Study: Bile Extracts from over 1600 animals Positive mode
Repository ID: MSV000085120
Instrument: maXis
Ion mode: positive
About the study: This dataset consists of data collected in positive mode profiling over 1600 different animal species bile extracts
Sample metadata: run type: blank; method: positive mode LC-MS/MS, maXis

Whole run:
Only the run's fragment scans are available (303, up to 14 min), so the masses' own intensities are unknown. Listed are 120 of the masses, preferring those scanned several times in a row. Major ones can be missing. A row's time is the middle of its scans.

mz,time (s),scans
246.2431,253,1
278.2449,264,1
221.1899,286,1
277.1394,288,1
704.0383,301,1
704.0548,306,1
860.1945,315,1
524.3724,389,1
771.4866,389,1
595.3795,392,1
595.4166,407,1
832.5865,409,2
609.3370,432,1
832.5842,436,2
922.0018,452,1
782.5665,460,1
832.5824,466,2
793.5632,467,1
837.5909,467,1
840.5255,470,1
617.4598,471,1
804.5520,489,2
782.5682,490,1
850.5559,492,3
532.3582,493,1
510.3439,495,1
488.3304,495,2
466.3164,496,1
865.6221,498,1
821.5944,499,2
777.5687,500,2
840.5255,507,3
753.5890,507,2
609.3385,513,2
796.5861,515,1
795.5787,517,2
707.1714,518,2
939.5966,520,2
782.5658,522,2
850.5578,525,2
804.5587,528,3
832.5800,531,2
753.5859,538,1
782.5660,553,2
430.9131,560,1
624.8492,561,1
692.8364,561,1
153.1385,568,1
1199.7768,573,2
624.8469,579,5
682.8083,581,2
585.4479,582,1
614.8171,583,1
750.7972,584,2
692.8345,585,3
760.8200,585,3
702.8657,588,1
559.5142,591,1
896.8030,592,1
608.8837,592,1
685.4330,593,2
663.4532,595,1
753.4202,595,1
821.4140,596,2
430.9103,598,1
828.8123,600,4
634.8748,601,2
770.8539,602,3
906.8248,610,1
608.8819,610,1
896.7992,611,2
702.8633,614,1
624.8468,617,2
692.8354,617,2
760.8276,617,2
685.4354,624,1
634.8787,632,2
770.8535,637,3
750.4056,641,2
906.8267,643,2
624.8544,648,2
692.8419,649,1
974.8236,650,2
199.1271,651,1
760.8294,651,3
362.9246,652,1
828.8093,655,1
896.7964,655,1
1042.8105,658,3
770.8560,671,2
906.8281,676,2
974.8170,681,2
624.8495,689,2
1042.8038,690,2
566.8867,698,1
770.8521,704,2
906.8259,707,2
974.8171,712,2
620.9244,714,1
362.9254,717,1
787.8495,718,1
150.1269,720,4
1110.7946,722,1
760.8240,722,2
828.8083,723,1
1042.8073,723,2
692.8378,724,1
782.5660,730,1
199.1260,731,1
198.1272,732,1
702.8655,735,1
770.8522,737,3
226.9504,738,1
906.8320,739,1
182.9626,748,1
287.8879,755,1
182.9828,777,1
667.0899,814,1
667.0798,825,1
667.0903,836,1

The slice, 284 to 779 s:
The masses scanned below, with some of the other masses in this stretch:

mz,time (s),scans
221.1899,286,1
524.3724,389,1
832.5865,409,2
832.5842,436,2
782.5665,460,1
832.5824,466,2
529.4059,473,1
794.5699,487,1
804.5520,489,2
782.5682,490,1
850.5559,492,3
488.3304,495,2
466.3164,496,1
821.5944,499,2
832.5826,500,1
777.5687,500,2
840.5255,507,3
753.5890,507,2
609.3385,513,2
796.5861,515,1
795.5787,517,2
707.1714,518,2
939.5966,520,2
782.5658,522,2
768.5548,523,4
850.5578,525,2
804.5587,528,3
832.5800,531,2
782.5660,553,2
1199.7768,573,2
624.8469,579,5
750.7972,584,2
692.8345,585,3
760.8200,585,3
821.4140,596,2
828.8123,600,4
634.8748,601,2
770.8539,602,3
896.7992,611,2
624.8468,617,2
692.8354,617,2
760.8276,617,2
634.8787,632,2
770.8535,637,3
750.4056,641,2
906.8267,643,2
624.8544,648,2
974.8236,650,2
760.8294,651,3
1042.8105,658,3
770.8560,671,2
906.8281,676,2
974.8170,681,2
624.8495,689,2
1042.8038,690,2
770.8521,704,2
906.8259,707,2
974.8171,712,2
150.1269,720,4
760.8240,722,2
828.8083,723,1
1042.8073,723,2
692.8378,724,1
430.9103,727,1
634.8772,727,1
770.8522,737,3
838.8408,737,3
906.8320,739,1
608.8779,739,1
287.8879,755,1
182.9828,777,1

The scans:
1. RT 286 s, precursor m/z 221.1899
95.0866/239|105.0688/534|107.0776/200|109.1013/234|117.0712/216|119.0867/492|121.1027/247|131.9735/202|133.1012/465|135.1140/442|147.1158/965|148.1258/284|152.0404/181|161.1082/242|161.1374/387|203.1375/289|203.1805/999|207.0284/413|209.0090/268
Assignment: Ion formula C15H25O+; adduct and structure open. (p = 1.00). Class: Prenol lipids.
Peak formulas, by exact mass:
95.0866 C7H11+ loss of C8H14O
105.0688 C8H9+ loss of C7H16O
109.1013 C8H13+ loss of C7H12O
117.0712 C9H9+
119.0867 C9H11+ loss of C6H14O
133.1012 C10H13+ loss of C5H12O
147.1158 C11H15+ loss of C4H10O
203.1805 C15H23+ loss of H2O

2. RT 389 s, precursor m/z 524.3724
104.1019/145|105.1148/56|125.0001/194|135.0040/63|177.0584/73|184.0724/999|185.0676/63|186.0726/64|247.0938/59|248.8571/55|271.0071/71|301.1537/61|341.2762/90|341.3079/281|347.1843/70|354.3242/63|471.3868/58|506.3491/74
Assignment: Ion formula C26H55NO7P+; adduct and structure open. (p = 0.97). Class: Glycerophospholipids.
Peak formulas, by exact mass:
125.0001 C2H6O4P+
184.0724 C5H15NO4P+

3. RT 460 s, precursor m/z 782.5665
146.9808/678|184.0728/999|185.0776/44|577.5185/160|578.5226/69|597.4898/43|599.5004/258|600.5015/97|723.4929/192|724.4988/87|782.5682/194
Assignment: Ion formula C42H82NNaO8P+; adduct and structure open. (p = 0.97). Class: Glycerophospholipids.
Peak formulas, by exact mass:
146.9808 C2H5NaO4P+
723.4929 C39H73NaO8P+ loss of C3H9N
782.5682 C42H82NNaO8P+ (precursor)

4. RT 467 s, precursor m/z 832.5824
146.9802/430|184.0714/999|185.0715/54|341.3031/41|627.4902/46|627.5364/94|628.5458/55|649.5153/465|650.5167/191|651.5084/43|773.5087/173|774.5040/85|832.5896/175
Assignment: Ion formula probably C46H84NNaO8P+. (p = 0.61). Class: Glycerophospholipids.
Peak formulas, by exact mass:
146.9802 C2H5NaO4P+
341.3031 C21H41O3+
773.5087 C43H75NaO8P+ loss of C3H9N
774.5040 C42H74NNaO8P+ loss of C4H10
832.5896 C46H84NNaO8P+ (precursor)

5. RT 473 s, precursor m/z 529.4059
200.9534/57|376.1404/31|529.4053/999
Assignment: Ion formula probably C30H57O7+. This ion alone may not settle the call.

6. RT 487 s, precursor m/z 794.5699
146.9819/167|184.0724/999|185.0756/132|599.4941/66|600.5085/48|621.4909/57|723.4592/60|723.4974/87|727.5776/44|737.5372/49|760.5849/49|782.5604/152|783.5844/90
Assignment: Ion formula probably C45H81NO8P+.
Peak formulas, by exact mass:
184.0724 C5H15NO4P+
723.4974 C41H72O8P+ loss of C4H9N

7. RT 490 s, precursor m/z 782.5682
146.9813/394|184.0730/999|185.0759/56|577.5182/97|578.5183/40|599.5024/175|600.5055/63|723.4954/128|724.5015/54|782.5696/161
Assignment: Ion formula C42H82NNaO8P+; adduct and structure open. (p = 0.97). Class: Glycerophospholipids.
Peak formulas, by exact mass:
146.9813 C2H5NaO4P+
723.4954 C39H73NaO8P+ loss of C3H9N
782.5696 C42H82NNaO8P+ (precursor)

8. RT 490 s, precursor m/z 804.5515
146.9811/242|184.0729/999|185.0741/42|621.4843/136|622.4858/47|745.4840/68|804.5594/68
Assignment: [M+H]+ of PC 38:7, C46H78NO8P. (p = 0.93).
Peak formulas, by exact mass:
184.0729 C5H15NO4P+
745.4840 C43H70O8P+ loss of C3H9N
804.5594 C46H79NO8P+ (precursor)

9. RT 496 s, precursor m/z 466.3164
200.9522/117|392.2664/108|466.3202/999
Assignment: Ion formula probably C26H44NO6+. This ion alone may not settle the call.

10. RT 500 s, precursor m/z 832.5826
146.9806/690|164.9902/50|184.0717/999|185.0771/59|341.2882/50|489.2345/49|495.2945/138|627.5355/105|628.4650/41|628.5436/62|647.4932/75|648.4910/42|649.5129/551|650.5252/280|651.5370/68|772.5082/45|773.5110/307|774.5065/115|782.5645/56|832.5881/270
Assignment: Ion formula probably C46H84NNaO8P+. (p = 0.61). Class: Glycerophospholipids.
Peak formulas, by exact mass:
146.9806 C2H5NaO4P+
489.2345 C25H39NaO6P+
773.5110 C43H75NaO8P+ loss of C3H9N
774.5065 C42H74NNaO8P+ loss of C4H10
832.5881 C46H84NNaO8P+ (precursor)

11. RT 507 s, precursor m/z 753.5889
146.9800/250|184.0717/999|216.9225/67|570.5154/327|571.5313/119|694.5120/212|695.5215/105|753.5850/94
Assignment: Ion formula probably C41H83N2NaO6P+. (p = 0.81). Class: Sphingolipids.
Peak formulas, by exact mass:
694.5120 C38H74NNaO6P+ loss of C3H9N
753.5850 C41H83N2NaO6P+ (precursor)

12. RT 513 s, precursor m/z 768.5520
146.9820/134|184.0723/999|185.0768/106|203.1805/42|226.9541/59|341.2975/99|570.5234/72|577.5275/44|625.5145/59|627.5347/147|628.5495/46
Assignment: Ion formula C43H79NO8P+; adduct and structure open. (p = 0.98). Class: Glycerophospholipids.
Peak formulas, by exact mass:
184.0723 C5H15NO4P+
203.1805 C15H23+
570.5234 C38H68NO2+ loss of C5H11O6P
577.5275 C34H74O4P+ loss of C9H5NO4
627.5347 C41H71O4+ loss of C2H8NO4P

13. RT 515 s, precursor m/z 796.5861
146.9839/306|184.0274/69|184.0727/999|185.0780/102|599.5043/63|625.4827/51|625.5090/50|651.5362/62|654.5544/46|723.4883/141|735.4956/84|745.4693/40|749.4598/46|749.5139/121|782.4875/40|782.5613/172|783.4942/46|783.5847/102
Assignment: Likely formula C45H82NO8P ([M+H]+, ion C45H83NO8P+). (p = 0.82). Class: Glycerophospholipids.
Peak formulas, by exact mass:
146.9839 C4H4O4P+
184.0727 C5H15NO4P+
599.5043 C39H67O4+ loss of C6H16NO4P
625.4827 C33H70O8P+ loss of C12H13N
654.5544 C39H77NO4P+ loss of C6H6O4
723.4883 C41H72O8P+ loss of C4H11N
782.5613 C44H81NO8P+ loss of CH2

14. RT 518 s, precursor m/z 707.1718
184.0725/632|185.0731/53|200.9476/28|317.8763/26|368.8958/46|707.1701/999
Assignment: Reads as siloxane background ion. A better scan would help confirm this. (p = 0.93)

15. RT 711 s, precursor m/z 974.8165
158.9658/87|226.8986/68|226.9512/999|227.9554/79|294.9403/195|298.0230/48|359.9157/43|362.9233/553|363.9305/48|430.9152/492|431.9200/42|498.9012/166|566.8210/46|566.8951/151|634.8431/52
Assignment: Reads as salt cluster ion. (p = 0.65)

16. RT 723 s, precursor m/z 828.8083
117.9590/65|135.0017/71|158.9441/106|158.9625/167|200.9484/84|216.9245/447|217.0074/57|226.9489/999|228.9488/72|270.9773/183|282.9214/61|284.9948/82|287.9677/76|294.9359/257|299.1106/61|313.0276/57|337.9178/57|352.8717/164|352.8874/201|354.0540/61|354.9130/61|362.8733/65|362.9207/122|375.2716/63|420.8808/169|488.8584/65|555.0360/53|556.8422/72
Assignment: Likely salt cluster ion: C11H11O22ClNa13+. (p = 0.53)

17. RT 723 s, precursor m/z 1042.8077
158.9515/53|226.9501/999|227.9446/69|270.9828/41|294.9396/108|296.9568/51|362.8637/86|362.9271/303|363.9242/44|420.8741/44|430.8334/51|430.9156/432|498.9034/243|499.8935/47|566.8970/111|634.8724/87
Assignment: Reads as salt cluster ion. (p = 0.94)

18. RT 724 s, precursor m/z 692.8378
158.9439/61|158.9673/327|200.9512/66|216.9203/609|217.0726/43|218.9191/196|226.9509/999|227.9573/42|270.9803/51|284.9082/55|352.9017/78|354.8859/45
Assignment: Reads as inorganic or metal-containing ion. (p = 0.80)

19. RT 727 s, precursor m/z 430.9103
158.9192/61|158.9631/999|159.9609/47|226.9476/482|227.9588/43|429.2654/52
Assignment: Reads as salt cluster ion. (p = 0.80)

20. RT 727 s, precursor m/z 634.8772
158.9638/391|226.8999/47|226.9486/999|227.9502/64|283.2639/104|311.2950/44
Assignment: Reads as salt cluster ion. (p = 0.80)

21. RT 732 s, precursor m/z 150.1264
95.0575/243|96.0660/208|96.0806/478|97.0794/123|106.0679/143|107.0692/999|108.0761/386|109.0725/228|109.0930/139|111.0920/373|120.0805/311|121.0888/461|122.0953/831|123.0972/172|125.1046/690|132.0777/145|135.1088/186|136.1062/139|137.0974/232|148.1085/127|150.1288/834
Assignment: Ion formula C10H16N+; adduct and structure open. A better scan would help confirm this. Some main peaks are unassigned, so the spectrum may be mixed.

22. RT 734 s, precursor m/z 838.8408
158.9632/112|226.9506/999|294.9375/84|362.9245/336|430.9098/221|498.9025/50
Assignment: Reads as salt cluster ion. (p = 0.89)

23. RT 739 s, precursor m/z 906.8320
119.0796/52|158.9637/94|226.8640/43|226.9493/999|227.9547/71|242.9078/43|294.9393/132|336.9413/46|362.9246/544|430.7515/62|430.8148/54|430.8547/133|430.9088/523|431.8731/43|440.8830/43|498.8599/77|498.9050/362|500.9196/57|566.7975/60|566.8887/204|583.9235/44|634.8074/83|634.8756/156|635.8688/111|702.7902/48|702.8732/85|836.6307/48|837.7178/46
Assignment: Reads as salt cluster ion. (p = 0.64)

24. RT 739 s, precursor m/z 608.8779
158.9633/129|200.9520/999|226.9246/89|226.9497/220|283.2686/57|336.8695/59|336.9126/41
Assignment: Reads as inorganic or metal-containing ion. (p = 0.80)

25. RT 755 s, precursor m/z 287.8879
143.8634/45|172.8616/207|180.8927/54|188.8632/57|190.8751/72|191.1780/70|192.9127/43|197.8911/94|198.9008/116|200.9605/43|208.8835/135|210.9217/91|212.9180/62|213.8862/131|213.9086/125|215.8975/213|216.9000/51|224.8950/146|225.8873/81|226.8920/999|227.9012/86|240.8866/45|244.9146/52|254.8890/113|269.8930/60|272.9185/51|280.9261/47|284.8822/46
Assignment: Reads as inorganic or metal-containing ion. (p = 0.80)

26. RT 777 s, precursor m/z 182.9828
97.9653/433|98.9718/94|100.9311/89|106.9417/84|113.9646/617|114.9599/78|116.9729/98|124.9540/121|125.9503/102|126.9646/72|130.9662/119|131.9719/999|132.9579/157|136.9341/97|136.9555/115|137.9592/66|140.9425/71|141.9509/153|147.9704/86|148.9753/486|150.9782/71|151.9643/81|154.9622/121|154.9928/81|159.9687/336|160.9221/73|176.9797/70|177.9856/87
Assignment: Reads as inorganic or metal-containing ion. (p = 0.80)

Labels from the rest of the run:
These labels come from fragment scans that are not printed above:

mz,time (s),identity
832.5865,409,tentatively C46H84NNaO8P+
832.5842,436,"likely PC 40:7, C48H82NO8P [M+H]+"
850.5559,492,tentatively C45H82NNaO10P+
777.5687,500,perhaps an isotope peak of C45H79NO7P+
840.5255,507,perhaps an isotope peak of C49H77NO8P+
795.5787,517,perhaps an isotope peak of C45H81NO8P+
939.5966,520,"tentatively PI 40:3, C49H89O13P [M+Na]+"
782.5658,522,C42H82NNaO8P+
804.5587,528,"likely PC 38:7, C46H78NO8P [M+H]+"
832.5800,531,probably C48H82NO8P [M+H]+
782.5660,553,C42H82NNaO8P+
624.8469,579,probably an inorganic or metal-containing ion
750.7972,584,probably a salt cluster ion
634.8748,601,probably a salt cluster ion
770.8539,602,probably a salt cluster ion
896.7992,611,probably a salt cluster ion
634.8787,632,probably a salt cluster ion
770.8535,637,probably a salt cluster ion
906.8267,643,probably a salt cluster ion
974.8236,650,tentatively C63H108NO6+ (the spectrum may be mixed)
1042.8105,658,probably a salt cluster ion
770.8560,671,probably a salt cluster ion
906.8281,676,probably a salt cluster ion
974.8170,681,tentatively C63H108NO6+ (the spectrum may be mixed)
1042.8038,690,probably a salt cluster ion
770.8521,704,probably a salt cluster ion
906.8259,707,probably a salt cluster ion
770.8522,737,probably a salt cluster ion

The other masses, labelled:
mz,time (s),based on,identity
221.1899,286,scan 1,C15H25O+
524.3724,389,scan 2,C26H55NO7P+
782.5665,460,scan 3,C42H82NNaO8P+
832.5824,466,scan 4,tentatively C46H84NNaO8P+
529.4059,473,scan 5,tentatively C30H57O7+
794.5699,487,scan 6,tentatively C45H81NO8P+
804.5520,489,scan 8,"PC 38:7, C46H78NO8P [M+H]+"
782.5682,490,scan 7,C42H82NNaO8P+
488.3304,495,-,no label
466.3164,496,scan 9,tentatively C26H44NO6+
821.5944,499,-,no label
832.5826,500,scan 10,tentatively C46H84NNaO8P+
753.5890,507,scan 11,tentatively C41H83N2NaO6P+
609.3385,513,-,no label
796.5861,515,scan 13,probably C45H82NO8P [M+H]+
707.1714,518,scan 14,probably a siloxane background ion
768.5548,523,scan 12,C43H79NO8P+
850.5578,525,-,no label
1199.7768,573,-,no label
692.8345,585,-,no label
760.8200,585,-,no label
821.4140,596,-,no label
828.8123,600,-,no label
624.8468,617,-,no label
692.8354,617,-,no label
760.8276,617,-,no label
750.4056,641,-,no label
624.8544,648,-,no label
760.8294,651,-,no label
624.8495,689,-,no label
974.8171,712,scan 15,probably a salt cluster ion
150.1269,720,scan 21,probably C10H16N+ (the spectrum may be mixed)
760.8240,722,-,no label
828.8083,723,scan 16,probably a salt cluster ion
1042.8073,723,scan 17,probably a salt cluster ion
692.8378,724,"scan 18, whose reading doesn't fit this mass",no label
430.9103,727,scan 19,probably a salt cluster ion
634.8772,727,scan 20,probably a salt cluster ion
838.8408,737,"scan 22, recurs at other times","probably a salt cluster ion (perhaps background, or a peak's tail)"
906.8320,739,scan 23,probably a salt cluster ion
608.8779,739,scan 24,probably an inorganic or metal-containing ion
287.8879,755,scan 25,probably an inorganic or metal-containing ion
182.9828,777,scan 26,probably an inorganic or metal-containing ion